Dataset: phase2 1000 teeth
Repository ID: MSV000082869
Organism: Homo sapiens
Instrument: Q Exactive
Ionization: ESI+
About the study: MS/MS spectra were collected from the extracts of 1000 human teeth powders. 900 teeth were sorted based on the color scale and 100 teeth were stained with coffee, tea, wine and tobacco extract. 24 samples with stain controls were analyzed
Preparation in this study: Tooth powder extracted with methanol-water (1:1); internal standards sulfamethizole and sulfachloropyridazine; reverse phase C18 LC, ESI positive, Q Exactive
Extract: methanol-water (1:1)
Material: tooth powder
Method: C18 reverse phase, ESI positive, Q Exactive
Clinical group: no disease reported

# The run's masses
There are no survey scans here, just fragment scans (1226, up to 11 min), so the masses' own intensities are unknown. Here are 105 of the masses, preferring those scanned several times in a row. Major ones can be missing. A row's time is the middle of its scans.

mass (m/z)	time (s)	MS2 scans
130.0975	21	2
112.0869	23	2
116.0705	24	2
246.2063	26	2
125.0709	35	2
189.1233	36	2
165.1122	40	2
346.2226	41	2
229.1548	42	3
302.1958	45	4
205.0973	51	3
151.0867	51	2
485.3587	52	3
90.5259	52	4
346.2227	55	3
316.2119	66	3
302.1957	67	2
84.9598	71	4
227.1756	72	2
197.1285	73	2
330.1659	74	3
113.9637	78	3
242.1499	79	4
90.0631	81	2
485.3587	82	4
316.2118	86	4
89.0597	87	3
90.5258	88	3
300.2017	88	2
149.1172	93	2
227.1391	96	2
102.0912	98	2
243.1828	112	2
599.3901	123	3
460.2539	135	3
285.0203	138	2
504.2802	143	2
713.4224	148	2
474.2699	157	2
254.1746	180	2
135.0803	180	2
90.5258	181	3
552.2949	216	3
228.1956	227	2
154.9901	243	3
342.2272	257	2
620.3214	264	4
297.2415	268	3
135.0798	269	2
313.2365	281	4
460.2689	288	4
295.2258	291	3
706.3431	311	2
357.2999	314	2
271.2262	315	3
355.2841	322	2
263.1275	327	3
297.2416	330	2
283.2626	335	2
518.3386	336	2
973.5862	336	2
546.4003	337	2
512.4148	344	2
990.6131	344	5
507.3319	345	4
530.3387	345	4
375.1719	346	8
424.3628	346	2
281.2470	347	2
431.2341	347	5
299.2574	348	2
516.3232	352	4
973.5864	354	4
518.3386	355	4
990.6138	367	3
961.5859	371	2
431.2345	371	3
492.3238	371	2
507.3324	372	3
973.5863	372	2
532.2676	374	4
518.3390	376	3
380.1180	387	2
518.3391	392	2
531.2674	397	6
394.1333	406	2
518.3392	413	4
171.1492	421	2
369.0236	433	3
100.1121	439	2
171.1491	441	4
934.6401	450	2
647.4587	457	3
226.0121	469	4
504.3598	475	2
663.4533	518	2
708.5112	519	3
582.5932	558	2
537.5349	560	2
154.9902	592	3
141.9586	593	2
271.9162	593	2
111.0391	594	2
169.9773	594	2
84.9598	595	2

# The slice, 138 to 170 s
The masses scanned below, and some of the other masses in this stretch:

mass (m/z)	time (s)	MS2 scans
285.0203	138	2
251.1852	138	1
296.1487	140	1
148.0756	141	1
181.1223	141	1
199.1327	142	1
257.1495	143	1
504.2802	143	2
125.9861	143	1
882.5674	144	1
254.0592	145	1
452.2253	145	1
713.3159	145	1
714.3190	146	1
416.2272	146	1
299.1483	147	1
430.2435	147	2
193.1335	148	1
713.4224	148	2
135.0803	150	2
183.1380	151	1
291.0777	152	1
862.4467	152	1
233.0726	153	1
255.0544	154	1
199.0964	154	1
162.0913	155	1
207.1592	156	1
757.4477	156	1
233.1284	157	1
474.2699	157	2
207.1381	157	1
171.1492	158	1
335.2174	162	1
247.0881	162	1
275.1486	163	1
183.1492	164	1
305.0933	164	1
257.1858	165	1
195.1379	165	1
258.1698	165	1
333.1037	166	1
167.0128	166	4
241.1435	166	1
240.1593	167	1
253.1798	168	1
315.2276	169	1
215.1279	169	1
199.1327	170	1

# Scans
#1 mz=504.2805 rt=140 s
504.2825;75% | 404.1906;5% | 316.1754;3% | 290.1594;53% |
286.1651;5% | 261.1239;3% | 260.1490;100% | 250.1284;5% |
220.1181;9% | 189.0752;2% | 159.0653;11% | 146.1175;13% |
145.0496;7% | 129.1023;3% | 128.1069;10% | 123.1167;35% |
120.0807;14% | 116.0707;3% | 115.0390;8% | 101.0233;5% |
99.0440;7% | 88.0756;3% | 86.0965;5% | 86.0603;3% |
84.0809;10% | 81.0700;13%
Tentative formulas, best first: C24H42NO10+, score 0.81. Assuming C24H42NO10+: fragment formulas: 404.1906 C18H30NO9+, 290.1594 C13H24NO6+, 286.1651 C14H24NO5+, 260.1490 C12H22NO5+, 250.1284 C10H20NO6+, 220.1181 C9H18NO5+, 159.0653 C7H11O4+, 145.0496 C6H9O4+, 123.1167 C9H15+, 115.0390 C5H7O3+, 101.0233 C4H5O3+, 99.0440 C5H7O2+, 81.0700 C6H9+. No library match.

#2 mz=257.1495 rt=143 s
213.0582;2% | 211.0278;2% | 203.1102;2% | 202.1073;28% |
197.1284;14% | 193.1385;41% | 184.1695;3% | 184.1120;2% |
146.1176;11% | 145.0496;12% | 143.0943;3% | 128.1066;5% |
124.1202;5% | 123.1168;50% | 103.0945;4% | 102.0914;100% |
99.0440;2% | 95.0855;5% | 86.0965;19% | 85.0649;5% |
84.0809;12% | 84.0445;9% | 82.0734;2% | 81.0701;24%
Tentative composition C12H21N2O4+. This ion alone may not settle the call.
Fragment ions: 81.0701 C6H9+ (loss of C6H12N2O4) | 84.0445 C4H6NO+ (loss of C8H15NO3) | 84.0809 C5H10N+ (loss of C7H11NO4) | 85.0649 C5H9O+ (loss of C7H12N2O3) | 86.0965 C5H12N+ (loss of C7H9NO4) | 95.0855 C7H11+ (loss of C5H10N2O4) | 102.0914 C5H12NO+ (loss of C7H9NO3) | 123.1168 C9H15+ (loss of C3H6N2O4) | 128.1066 C7H14NO+ (loss of C5H7NO3) | 145.0496 C6H9O4+ (loss of C6H12N2) | 146.1176 C7H16NO2+ (loss of C5H5NO2) | 197.1284 C10H17N2O2+ (loss of C2H4O2) | 202.1073 C9H16NO4+ (loss of C3H5N)

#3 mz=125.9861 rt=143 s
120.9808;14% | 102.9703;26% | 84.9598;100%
Reads as calcium adduct ion (CaC3H4NO2+).

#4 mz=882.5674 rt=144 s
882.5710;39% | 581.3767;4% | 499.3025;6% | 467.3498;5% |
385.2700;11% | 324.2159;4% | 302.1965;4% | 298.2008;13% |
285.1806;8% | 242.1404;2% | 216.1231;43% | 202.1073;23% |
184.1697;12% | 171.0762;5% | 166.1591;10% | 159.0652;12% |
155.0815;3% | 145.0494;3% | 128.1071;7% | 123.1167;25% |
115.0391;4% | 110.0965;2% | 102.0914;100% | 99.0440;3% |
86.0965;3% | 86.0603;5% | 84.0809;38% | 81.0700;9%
Small ions: 171.0762 C7H11N2O3+, 166.1591 C11H20N+, 128.1071 C7H14NO+, 123.1167 C9H15+, 102.0914 C5H12NO+, 86.0603 C4H8NO+, 84.0809 C5H10N+, 81.0700 C6H9+. Formula: undetermined. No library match.

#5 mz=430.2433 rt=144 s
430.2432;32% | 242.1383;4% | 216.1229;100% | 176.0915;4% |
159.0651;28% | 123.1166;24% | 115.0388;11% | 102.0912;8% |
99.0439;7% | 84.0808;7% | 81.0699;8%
[M+H]+ of C21H35NO8, probably COC(=O)CCC(=O)OCCN1C(C)(C)CC(OC(=O)CCC(=O)OC)CC1(C)C.
Chance of each structure for C21H35NO8 [M+H]+: 78% COC(=O)CCC(=O)OCCN1C(C)(C)CC(OC(=O)CCC(=O)OC)CC1(C)C | 22% other
Fragment ions: 81.0699 C6H9+ | 84.0808 C5H10N+ tetrahydropyridinium (piperidine type) | 99.0439 C5H7O2+ | 102.0912 C5H12NO+ | 115.0388 C5H7O3+ from *C(=O)CCC(=O)OC | 123.1166 C9H15+ | 159.0651 C7H11O4+ from *CCOC(=O)CCC(=O)OC | 216.1229 C10H18NO4+ | 242.1383 C12H20NO4+ (loss of C9H16O4) | 430.2432 C21H36NO8+ (precursor)

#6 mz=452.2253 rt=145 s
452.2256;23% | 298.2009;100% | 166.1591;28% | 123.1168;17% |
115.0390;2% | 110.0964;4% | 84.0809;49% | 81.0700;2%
Comes out with scan 5, and the two masses fit one molecule, C21H35NO8, as [M+H]+ there and [M+Na]+ here. [M+Na]+ of C21H35NO8; best candidate, uncertain: COC(=O)CCC(=O)OCCN1C(C)(C)CC(OC(=O)CCC(=O)OC)CC1(C)C.
Chance of each structure for C21H35NO8 [M+Na]+: 52% COC(=O)CCC(=O)OCCN1C(C)(C)CC(OC(=O)CCC(=O)OC)CC1(C)C | 48% other
Fragment ions: 84.0809 C5H10N+ | 123.1168 C9H15+ | 166.1591 C11H20N+ | 298.2009 C16H28NO4+ (loss of C5H7NaO4) | 452.2256 C21H35NNaO8+ (precursor)

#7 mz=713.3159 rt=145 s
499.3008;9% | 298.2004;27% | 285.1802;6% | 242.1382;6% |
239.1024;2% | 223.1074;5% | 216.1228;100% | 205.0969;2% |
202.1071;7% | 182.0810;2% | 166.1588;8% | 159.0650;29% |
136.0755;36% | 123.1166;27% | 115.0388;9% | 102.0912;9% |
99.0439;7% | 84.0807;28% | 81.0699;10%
Ion C34H45N6O11+, likely [M+H]+ of C34H44N6O11; structure open. Class: Polypeptides. This scan alone may not settle the call.
Chance of each structure for C34H44N6O11 [M+H]+: 12% CC(C)CC(NC(=O)C1CCC(=O)N1)C(=O)NC(CO)C(=O)NC(Cc1ccc(O)cc1)C(=O)NCC(=O)NC(Cc1ccc(O)cc1)C(=O)O (in silico) | 88% other
Fragment ions: 81.0699 C6H9+ | 84.0807 C5H10N+ | 99.0439 C5H7O2+ | 102.0912 C5H12NO+ | 115.0388 C5H7O3+ | 123.1166 C9H15+ | 136.0755 C8H10NO+ | 159.0650 C7H11O4+ | 166.1588 C11H20N+ | 202.1071 C9H16NO4+ | 216.1228 C10H18NO4+ | 223.1074 C11H15N2O3+ | 242.1382 C12H20NO4+ | 285.1802 C14H25N2O4+ | 298.2004 C16H28NO4+

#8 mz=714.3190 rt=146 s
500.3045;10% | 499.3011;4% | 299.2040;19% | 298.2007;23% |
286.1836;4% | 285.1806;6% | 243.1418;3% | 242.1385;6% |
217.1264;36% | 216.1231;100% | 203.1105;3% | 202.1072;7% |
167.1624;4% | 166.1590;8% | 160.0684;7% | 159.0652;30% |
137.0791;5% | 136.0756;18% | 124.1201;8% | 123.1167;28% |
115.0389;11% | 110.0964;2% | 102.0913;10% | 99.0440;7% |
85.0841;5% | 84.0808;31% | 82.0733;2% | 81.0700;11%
Small ions: 166.1590 C11H20N+, 136.0756 C8H10NO+, 123.1167 C9H15+, 115.0389 C5H7O3+, 102.0913 C5H12NO+, 99.0440 C5H7O2+, 84.0808 C5H10N+, 81.0700 C6H9+. Formula: undetermined. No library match.

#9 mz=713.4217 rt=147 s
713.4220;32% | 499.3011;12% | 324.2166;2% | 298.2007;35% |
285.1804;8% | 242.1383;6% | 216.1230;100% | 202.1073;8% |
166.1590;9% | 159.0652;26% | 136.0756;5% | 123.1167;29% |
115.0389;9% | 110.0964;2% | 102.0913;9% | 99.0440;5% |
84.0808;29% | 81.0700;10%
Tentative composition C36H61N2O12+.
Fragment ions: 81.0700 C6H9+ | 84.0808 C5H10N+ | 99.0440 C5H7O2+ | 102.0913 C5H12NO+ | 115.0389 C5H7O3+ | 123.1167 C9H15+ | 136.0756 C8H10NO+ | 159.0652 C7H11O4+ | 166.1590 C11H20N+ | 202.1073 C9H16NO4+ | 216.1230 C10H18NO4+ | 242.1383 C12H20NO4+ | 285.1804 C14H25N2O4+ | 298.2007 C16H28NO4+ | 499.3011 C25H43N2O8+ | 713.4220 C36H61N2O12+ (precursor)

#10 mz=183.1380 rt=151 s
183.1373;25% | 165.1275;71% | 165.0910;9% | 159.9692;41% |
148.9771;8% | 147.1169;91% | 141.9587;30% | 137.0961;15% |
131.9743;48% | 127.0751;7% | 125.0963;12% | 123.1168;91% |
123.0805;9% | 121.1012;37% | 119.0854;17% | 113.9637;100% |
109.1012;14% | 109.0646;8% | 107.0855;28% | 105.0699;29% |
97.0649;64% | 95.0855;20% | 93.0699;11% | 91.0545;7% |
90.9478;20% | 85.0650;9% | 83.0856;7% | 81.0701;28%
Ion C11H19O2+, likely [M+H]+ of C11H18O2; structure open.
Chance of each structure for C11H18O2 [M+H]+: 9% CC1(C)CCCC2(C)OC(=O)CC12 | 7% 6-(3-hexenyl)tetrahydro-2H-pyran-2-one, CCC=CCCC1CCCC(=O)O1 | 84% other
Fragment ions: 81.0701 C6H9+ (loss of C5H10O2) | 83.0856 C6H11+ (loss of C5H8O2) | 85.0650 C5H9O+ (loss of C6H10O) | 91.0545 C7H7+ | 93.0699 C7H9+ (loss of C4H10O2) | 95.0855 C7H11+ (loss of C4H8O2) | 97.0649 C6H9O+ (loss of C5H10O) | 105.0699 C8H9+ | 107.0855 C8H11+ (loss of C3H8O2) | 109.0646 C7H9O+ (loss of C4H10O) | 109.1012 C8H13+ (loss of C3H6O2) | 119.0854 C9H11+ | 121.1012 C9H13+ (loss of C2H6O2) | 123.0805 C8H11O+ (loss of C3H8O) | 123.1168 C9H15+ (loss of C2H4O2) | 125.0963 C8H13O+ (loss of C3H6O) | 127.0751 C7H11O2+ (loss of C4H8) | 137.0961 C9H13O+ (loss of C2H6O) | 147.1169 C11H15+ (loss of 2 H2O) | 165.1275 C11H17O+ (loss of H2O) | 183.1373 C11H19O2+ (precursor)

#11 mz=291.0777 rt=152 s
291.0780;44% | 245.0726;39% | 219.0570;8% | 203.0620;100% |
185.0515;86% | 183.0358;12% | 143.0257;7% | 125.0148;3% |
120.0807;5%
Reads as calcium adduct ion (CaC13H17NO4+).

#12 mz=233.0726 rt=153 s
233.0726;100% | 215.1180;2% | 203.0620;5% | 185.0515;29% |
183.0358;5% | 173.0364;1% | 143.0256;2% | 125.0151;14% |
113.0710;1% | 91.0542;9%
Ion C13H14O2P+, likely [M+H]+ of C13H13O2P; structure open.
Chance of each structure for C13H13O2P [M+H]+: 46% (Diphenylphosphoryl)methanol, O=P(CO)(c1ccccc1)c1ccccc1 | 54% other
Fragment ions: 143.0256 C6H8O2P+ (loss of C7H6) | 233.0726 C13H14O2P+ (precursor)

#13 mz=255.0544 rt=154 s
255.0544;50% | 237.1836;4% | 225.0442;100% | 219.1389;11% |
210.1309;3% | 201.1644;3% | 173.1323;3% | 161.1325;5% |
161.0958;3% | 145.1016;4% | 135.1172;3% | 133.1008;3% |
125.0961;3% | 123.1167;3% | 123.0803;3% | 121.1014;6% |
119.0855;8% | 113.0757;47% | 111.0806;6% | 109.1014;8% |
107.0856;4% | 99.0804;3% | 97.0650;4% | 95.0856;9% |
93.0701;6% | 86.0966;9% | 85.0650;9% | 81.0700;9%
Comes out with scan 12, and the two masses fit one molecule, C13H13O2P, as [M+H]+ there and [M+Na]+ here. From this scan alone: Reads as siloxane background ion. This scan alone may not settle the call.

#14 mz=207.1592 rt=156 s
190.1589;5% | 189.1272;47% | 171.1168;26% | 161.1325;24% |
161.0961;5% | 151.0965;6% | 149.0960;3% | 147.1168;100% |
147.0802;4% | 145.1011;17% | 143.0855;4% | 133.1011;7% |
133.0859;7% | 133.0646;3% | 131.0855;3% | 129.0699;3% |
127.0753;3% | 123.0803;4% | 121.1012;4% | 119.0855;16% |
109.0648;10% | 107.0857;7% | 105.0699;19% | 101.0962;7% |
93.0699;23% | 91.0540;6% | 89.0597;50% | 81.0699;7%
Ion formula C10H23O4+; adduct and structure open. Some main peaks are unassigned, so the spectrum may be mixed.

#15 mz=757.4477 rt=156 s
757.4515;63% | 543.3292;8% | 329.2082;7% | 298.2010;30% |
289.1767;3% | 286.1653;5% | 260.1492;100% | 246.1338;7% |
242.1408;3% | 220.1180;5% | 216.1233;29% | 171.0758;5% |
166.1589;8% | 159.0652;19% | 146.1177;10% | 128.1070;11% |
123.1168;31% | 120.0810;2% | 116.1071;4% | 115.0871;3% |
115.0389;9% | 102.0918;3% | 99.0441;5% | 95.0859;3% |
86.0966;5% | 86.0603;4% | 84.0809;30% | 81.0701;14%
Small ions: 166.1589 C11H20N+, 146.1177 C7H16NO2+, 128.1070 C7H14NO+, 123.1168 C9H15+, 115.0389 C5H7O3+, 86.0966 C5H12N+, 84.0809 C5H10N+, 81.0701 C6H9+. Tentative formulas, best first: C38H65N2O13+, score 0.14. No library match.

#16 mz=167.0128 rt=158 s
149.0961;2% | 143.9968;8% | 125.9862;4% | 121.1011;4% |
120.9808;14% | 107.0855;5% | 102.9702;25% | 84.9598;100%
Reads as inorganic or metal-containing ion.

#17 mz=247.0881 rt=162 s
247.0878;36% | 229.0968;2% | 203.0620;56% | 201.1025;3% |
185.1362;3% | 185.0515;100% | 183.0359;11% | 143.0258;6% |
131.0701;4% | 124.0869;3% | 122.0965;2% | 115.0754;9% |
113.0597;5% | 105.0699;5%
Tentative formulas, best first: C14H16O2P+, score 0.73; C10H13F2N2O3+, score 0.12. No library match.

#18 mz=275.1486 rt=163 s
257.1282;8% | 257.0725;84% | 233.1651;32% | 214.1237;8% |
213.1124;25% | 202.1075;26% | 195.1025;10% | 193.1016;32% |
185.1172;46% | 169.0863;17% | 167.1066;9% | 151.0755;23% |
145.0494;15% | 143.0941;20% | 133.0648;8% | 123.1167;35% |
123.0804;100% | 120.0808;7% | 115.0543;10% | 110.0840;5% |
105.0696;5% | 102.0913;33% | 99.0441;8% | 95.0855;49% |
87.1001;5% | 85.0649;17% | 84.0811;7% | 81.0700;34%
Tentative composition C13H23O6+.
Chance of each structure for C13H22O6 [M+H]+: 14% bis(2-hydroxyethyl) 2-propylidenehexanedioate, CCC=C(CCCC(=O)OCCO)C(=O)OCCO | 8% COC(=O)OCCC1CC(COC(=O)OC)C1(C)C | 4% methyl 5-acetyloxy-4,4-dimethoxyoct-2-enoate, CCCC(OC(C)=O)C(C=CC(=O)OC)(OC)OC | 3% COC1OC(COC(C)=O)C(C)C(C)C1OC(C)=O | 71% other
Fragment ions: 81.0700 C6H9+ (loss of C7H14O6) | 85.0649 C5H9O+ (loss of C8H14O5) | 95.0855 C7H11+ (loss of C6H12O6) | 99.0441 C5H7O2+ (loss of C8H16O4) | 105.0696 C8H9+ | 115.0543 C9H7+ | 123.0804 C8H11O+ (loss of C5H12O5) | 123.1167 C9H15+ (loss of C4H8O6) | 133.0648 C9H9O+ | 145.0494 C6H9O4+ (loss of C7H14O2) | 151.0755 C9H11O2+ | 167.1066 C10H15O2+ (loss of C3H8O4) | 169.0863 C9H13O3+ (loss of C4H10O3) | 185.1172 C10H17O3+ (loss of C3H6O3) | 195.1025 C11H15O3+ | 213.1124 C11H17O4+ (loss of C2H6O2)

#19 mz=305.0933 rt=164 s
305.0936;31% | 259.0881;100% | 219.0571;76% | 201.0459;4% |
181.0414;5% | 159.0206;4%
Precursor loses CH2O2 to 259.0881. Tentative formulas, best first: C16H18O4P+, score 0.58; C15H14FN2O4+, score 0.23; C17H18ClO3+, score 0.19. Top candidate: [M+H]+ of C16H17O4P. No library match.

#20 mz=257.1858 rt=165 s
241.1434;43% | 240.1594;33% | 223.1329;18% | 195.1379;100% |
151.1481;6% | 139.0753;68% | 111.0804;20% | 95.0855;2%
Ion C13H25N2O3+, likely [M+NH4]+ of C13H21NO3; structure open.
Fragment ions: 111.0804 C7H11O+ (loss of C6H14N2O2) | 139.0753 C8H11O2+ (loss of C5H14N2O) | 151.1481 C11H19+ (loss of C2H6N2O3) | 195.1379 C12H19O2+ (loss of CH6N2O) | 240.1594 C13H22NO3+ (loss of NH3)

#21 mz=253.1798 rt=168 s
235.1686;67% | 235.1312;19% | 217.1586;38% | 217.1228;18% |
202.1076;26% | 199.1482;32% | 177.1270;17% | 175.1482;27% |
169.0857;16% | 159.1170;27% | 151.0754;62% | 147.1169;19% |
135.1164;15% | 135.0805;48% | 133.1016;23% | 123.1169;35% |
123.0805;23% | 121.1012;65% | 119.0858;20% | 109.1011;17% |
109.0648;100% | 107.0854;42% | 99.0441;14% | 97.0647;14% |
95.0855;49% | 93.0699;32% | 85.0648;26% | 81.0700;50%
Precursor loses H2O to 235.1686, 2 H2O to 217.1586, 3 H2O to 199.1482. Small ions: 147.1169 C11H15+, 135.1164 C10H15+, 135.0805 C9H11O+, 133.1016 C10H13+, 123.1169 C9H15+, 123.0805 C8H11O+, 121.1012 C9H13+, 119.0858 C9H11+, 109.1011 C8H13+, 109.0648 C7H9O+, 107.0854 C8H11+, 99.0441 C5H7O2+, 97.0647 C6H9O+, 95.0855 C7H11+, 93.0699 C7H9+, 85.0648 C5H9O+, 81.0700 C6H9+. Formula: undetermined. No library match.

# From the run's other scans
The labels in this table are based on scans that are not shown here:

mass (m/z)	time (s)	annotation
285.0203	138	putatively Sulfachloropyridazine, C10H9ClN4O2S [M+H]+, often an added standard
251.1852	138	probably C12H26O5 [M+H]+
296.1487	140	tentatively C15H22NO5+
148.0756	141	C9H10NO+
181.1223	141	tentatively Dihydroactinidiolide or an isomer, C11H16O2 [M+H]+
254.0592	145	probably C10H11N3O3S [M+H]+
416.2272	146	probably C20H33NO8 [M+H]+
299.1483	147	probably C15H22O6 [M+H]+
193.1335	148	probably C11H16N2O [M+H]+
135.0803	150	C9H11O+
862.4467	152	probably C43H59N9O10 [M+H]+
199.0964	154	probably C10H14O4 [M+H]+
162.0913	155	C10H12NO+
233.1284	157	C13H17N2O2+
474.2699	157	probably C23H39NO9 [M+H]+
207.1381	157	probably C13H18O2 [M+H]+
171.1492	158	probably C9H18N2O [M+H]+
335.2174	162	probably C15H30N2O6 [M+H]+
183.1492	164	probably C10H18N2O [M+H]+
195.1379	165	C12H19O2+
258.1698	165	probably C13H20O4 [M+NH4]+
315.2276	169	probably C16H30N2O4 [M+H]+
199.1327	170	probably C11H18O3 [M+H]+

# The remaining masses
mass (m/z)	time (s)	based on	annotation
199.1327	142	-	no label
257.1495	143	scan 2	tentatively C12H21N2O4+
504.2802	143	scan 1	no label
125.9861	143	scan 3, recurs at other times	probably a calcium adduct ion (perhaps background, or a peak's tail)
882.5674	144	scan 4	no label
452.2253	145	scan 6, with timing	probably [M+Na]+ of the molecule that gives 430.2435 (C21H35NO8), usually a lab contaminant
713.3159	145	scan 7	probably C34H44N6O11 [M+H]+
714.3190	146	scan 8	no label
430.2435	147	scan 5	likely COC(=O)CCC(=O)OCCN1C(C)(C)CC(OC(=O)CCC(=O)OC)CC1(C)C, C21H35NO8 [M+H]+, usually a lab contaminant
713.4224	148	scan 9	tentatively C36H61N2O12+
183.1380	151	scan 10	probably C11H18O2 [M+H]+
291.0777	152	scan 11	probably a calcium adduct ion
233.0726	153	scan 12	probably C13H13O2P [M+H]+
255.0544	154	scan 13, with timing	probably [M+Na]+ of the molecule that gives 233.0726 (C13H13O2P)
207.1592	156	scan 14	probably C10H23O4+ (the spectrum may be mixed)
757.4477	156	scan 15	no label
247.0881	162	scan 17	no label
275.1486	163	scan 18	tentatively C13H23O6+
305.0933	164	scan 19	no label
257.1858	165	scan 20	probably C13H21NO3 [M+NH4]+
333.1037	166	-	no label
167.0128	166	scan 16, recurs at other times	probably an inorganic or metal-containing ion (perhaps background, or a peak's tail)
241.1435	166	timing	probably [M+H]+ of the molecule that gives 258.1698 (C13H20O4)
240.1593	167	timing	probably [M+H]+ of the molecule that gives 257.1858 (C13H21NO3)
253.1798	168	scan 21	no label
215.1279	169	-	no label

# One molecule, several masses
- At 147 s, 2 masses probably come from one molecule, likely COC(=O)CCC(=O)OCCN1C(C)(C)CC(OC(=O)CCC(=O)OC)CC1(C)C (C21H35NO8), usually a lab contaminant: 430.2435 [M+H]+ and 452.2253 [M+Na]+.
- At 153 s, 2 masses probably come from one molecule, C13H13O2P: 233.0726 [M+H]+ and 255.0544 [M+Na]+.
- At 165 s, 2 masses probably come from one molecule, C13H21NO3: 257.1858 [M+NH4]+ and 240.1593 [M+H]+.
- At 165 s, 2 masses probably come from one molecule, C13H20O4: 258.1698 [M+NH4]+ and 241.1435 [M+H]+.